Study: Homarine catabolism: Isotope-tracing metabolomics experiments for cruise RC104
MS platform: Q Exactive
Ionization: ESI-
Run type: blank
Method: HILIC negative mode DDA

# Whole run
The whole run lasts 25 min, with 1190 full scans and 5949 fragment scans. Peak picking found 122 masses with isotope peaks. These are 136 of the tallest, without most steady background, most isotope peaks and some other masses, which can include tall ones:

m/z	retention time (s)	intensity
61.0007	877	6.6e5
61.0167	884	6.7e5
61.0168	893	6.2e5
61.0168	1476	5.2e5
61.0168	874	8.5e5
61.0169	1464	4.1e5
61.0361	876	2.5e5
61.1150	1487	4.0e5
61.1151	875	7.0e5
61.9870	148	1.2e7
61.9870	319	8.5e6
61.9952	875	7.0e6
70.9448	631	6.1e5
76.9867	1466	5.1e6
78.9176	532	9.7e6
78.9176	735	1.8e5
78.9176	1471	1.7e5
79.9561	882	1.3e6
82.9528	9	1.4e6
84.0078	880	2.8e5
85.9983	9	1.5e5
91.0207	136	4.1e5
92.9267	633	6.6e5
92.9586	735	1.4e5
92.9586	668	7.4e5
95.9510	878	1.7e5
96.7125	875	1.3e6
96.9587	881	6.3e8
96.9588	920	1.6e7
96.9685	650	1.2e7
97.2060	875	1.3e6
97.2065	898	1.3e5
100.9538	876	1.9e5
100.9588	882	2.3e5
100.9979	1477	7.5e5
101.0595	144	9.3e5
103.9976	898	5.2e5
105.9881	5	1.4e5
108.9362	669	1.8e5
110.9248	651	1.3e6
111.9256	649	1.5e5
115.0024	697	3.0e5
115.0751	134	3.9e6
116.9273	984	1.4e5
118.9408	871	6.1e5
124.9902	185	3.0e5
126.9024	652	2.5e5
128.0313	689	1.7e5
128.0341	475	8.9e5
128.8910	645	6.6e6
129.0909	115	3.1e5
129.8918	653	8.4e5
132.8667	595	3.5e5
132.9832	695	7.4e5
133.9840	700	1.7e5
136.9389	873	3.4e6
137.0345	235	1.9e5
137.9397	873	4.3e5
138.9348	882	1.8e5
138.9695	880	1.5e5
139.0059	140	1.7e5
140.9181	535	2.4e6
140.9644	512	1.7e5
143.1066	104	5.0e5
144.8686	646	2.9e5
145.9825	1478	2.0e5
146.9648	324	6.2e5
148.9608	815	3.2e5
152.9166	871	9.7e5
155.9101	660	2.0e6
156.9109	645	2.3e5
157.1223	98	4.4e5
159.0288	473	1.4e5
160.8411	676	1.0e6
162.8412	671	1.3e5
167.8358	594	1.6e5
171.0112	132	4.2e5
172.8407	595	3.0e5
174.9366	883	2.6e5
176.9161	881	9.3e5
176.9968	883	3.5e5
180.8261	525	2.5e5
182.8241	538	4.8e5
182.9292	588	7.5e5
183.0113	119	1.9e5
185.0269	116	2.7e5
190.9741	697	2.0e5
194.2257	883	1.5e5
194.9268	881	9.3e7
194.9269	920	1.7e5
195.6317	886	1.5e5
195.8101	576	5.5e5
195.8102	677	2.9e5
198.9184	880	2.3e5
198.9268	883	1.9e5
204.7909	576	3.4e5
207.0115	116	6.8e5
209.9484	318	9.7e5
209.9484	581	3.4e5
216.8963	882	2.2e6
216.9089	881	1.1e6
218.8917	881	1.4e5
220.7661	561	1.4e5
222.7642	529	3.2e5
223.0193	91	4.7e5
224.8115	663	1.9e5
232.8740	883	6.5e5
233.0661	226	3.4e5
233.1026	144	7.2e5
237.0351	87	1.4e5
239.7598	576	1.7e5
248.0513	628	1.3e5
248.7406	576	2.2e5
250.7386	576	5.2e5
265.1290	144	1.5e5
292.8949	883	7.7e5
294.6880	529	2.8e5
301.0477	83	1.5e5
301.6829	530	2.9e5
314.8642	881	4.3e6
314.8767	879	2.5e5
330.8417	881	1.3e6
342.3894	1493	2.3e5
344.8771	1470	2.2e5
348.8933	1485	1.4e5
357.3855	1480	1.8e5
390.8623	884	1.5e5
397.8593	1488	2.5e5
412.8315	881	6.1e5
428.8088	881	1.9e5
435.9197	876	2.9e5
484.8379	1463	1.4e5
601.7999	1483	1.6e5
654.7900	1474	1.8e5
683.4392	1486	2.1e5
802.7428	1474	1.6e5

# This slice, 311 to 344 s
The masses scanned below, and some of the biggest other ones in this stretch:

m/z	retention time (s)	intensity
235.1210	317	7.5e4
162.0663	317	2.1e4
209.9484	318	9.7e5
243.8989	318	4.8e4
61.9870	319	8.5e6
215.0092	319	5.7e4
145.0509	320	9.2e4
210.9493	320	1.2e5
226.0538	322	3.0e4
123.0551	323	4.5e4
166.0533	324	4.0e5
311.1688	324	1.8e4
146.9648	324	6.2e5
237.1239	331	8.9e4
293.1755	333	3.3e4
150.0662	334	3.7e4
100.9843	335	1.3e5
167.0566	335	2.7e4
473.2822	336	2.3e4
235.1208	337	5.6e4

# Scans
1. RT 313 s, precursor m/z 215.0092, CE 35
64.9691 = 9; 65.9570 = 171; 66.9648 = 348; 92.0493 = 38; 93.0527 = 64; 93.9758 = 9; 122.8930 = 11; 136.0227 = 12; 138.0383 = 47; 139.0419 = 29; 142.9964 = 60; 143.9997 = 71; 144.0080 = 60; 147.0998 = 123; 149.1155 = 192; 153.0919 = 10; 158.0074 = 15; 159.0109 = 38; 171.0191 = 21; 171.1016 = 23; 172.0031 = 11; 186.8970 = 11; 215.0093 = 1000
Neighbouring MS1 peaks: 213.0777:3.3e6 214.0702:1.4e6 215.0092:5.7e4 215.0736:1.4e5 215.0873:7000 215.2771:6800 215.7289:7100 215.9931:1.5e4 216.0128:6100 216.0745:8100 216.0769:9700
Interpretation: Best ion formula, uncertain: C10H3N2O4-. This spectrum alone may not be enough to confirm it. The spectrum may be mixed.

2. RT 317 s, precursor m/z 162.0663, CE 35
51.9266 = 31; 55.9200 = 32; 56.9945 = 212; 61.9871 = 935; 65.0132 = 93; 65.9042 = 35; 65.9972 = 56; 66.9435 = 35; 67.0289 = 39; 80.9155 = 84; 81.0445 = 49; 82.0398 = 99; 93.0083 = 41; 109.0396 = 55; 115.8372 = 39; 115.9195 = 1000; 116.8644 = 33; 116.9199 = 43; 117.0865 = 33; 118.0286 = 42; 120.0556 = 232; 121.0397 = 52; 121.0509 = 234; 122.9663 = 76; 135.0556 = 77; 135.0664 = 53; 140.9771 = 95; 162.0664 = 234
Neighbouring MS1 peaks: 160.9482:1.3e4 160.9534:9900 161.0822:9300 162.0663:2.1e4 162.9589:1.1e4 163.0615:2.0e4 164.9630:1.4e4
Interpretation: Neutral losses: C2H2O to 120.0556. By mass alone: 121.0509 C4H9O4-. No confident formula. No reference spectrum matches.

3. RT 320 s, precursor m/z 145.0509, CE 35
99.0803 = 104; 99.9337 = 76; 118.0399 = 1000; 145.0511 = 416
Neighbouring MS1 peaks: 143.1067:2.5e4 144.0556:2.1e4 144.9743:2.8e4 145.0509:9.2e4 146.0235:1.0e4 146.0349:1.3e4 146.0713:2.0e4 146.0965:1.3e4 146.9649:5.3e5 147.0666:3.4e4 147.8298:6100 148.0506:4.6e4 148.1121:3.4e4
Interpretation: Best ion formula, uncertain: C6H9O4-. This scan alone may not settle the call. Some main peaks are unassigned, so the spectrum may be mixed.

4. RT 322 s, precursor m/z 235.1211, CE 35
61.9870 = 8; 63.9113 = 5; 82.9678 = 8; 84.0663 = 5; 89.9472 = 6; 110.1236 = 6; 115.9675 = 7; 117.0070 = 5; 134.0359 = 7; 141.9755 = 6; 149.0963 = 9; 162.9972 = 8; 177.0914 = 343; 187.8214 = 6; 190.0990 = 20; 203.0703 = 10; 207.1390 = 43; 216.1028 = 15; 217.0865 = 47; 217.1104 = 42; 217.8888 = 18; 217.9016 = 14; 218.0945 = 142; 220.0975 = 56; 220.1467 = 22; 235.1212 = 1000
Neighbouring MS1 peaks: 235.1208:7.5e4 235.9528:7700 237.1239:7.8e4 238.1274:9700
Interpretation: Neutral losses: NH3 to 218.0945, H2O to 217.1104. No confident formula. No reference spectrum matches.

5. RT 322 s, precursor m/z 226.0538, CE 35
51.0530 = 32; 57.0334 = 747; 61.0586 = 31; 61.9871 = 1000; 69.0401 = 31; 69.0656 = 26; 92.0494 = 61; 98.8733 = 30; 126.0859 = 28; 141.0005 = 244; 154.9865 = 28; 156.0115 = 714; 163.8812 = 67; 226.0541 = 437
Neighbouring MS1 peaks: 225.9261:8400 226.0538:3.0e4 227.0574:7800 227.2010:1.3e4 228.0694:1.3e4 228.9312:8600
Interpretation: Best ion formula, uncertain: C10H12NO3S-.

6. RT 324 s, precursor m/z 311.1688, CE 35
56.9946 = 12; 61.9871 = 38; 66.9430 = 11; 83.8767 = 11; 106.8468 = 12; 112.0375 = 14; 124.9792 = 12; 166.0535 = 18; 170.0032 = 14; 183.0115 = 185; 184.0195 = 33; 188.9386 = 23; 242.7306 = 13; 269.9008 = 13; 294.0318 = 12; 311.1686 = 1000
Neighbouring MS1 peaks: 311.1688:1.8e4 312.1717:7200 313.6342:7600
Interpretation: Best ion formula, uncertain: C17H27O3S-.

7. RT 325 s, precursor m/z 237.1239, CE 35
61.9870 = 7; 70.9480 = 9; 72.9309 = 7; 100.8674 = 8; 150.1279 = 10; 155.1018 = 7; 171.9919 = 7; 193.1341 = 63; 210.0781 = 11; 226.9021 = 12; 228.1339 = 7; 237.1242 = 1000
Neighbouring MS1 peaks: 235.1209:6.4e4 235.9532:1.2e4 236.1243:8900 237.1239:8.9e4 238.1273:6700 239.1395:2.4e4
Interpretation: Composition C12H17N2O3-; not identified further. This scan alone may not settle the call.

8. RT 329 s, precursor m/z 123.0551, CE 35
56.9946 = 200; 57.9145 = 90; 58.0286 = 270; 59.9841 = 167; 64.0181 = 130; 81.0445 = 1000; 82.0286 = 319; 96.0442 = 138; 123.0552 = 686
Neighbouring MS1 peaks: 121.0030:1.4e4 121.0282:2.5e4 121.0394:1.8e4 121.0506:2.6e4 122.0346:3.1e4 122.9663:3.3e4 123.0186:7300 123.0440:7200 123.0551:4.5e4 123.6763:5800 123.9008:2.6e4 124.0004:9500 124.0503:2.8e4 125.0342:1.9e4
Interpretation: Neutral losses: C2H2O to 81.0445. No confident formula. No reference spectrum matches. The spectrum may be mixed.

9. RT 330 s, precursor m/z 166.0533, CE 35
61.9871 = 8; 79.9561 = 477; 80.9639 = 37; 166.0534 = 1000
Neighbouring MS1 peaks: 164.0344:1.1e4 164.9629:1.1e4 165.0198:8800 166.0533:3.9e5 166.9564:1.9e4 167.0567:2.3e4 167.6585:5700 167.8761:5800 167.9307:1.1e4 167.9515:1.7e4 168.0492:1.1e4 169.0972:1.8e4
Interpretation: Reads as inorganic or metal-containing ion.

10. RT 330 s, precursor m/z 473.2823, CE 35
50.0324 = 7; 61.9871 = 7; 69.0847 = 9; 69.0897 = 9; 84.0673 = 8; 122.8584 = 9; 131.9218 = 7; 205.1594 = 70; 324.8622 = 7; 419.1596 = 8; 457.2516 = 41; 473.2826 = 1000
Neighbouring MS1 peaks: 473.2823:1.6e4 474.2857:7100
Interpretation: Best ion formula, uncertain: C28H42O4P-. This scan alone may not settle the call.
Fragment ions: 473.2826: C28H42O4P- precursor | 457.2516: C27H38O4P- (loss of CH4) | 205.1594: C14H21O-

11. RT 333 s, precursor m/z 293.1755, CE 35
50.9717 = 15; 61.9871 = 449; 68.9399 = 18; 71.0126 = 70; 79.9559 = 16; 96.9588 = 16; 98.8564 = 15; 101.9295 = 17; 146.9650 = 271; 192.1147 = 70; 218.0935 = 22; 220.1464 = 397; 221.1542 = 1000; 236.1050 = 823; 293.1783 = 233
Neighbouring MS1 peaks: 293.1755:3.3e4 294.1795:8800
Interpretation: Composition C17H25O4-; not identified further. This scan alone may not settle the call.

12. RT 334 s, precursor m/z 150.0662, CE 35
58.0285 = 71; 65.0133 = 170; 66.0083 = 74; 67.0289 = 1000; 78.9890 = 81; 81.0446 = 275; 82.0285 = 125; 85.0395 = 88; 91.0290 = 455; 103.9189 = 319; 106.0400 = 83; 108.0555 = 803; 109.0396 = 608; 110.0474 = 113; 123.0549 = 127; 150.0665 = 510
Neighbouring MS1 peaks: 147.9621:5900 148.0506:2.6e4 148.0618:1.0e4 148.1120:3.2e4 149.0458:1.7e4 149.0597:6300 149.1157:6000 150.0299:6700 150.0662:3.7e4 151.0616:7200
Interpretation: Neutral losses: HCN to 123.0549, C2H2O to 108.0555. No confident formula. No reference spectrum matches.

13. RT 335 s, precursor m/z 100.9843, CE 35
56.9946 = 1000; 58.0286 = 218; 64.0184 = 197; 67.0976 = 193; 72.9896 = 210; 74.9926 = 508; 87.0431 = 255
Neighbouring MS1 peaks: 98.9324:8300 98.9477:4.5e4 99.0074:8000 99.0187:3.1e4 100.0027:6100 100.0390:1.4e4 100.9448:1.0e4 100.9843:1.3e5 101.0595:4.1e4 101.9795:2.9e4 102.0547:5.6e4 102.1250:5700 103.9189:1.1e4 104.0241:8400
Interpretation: Neutral losses: CO to 72.9896, CO2 to 56.9946. No confident formula. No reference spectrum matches.

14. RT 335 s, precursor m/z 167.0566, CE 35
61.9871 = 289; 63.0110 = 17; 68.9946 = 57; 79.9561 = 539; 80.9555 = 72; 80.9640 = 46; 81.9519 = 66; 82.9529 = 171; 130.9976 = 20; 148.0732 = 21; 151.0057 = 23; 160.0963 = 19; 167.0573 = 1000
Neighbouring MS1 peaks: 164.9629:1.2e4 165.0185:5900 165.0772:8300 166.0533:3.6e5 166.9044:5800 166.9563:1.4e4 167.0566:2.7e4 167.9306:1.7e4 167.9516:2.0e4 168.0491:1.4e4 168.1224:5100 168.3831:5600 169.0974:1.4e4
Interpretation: Reads as inorganic or metal-containing ion.

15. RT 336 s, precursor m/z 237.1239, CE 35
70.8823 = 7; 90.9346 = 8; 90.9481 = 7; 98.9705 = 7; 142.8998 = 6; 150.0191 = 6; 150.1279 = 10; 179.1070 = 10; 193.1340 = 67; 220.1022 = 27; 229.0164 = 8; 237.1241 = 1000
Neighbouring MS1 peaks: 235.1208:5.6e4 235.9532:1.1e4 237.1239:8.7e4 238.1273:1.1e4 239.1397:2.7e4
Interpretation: Composition C12H17N2O3-; not identified further. This scan alone may not settle the call.

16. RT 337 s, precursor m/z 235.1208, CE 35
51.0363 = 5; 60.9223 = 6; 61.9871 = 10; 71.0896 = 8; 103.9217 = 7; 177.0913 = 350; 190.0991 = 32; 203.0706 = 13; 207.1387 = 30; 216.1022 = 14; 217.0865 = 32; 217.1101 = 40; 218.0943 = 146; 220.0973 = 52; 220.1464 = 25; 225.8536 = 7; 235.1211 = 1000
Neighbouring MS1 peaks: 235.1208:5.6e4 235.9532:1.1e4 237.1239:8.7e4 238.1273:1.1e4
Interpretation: Neutral losses: NH3 to 218.0943, H2O to 217.1101. No confident formula. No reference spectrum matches.

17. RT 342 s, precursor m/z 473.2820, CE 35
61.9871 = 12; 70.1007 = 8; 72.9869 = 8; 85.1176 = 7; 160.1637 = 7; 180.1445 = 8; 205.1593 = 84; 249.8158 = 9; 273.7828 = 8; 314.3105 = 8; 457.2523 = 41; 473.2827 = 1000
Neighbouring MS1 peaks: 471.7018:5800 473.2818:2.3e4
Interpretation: Best ion formula, uncertain: C28H42O4P-. This scan alone may not settle the call.

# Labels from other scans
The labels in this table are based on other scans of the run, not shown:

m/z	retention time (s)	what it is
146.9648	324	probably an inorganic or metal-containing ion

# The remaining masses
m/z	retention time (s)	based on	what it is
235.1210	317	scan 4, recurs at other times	unknown (perhaps background, or a peak's tail)
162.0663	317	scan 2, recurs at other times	unknown (perhaps background, or a peak's tail)
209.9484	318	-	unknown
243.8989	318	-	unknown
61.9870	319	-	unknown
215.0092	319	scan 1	tentatively C10H3N2O4- (the spectrum may be mixed)
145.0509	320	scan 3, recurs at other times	tentatively C6H9O4- (the spectrum may be mixed) (perhaps background, or a peak's tail)
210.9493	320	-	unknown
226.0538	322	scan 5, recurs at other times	tentatively C10H12NO3S- (perhaps background, or a peak's tail)
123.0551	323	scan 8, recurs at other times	unknown (perhaps background, or a peak's tail)
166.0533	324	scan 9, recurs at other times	probably an inorganic or metal-containing ion (perhaps background, or a peak's tail)
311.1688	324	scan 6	tentatively C17H27O3S-
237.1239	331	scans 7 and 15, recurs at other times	probably C12H17N2O3- (perhaps background, or a peak's tail)
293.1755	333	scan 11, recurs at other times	probably C17H25O4- (perhaps background, or a peak's tail)
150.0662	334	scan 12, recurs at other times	unknown (perhaps background, or a peak's tail)
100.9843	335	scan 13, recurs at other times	unknown (perhaps background, or a peak's tail)
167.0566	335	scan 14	probably an inorganic or metal-containing ion
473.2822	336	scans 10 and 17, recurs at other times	tentatively C28H42O4P- (perhaps background, or a peak's tail)
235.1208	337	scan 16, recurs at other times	unknown (perhaps background, or a peak's tail)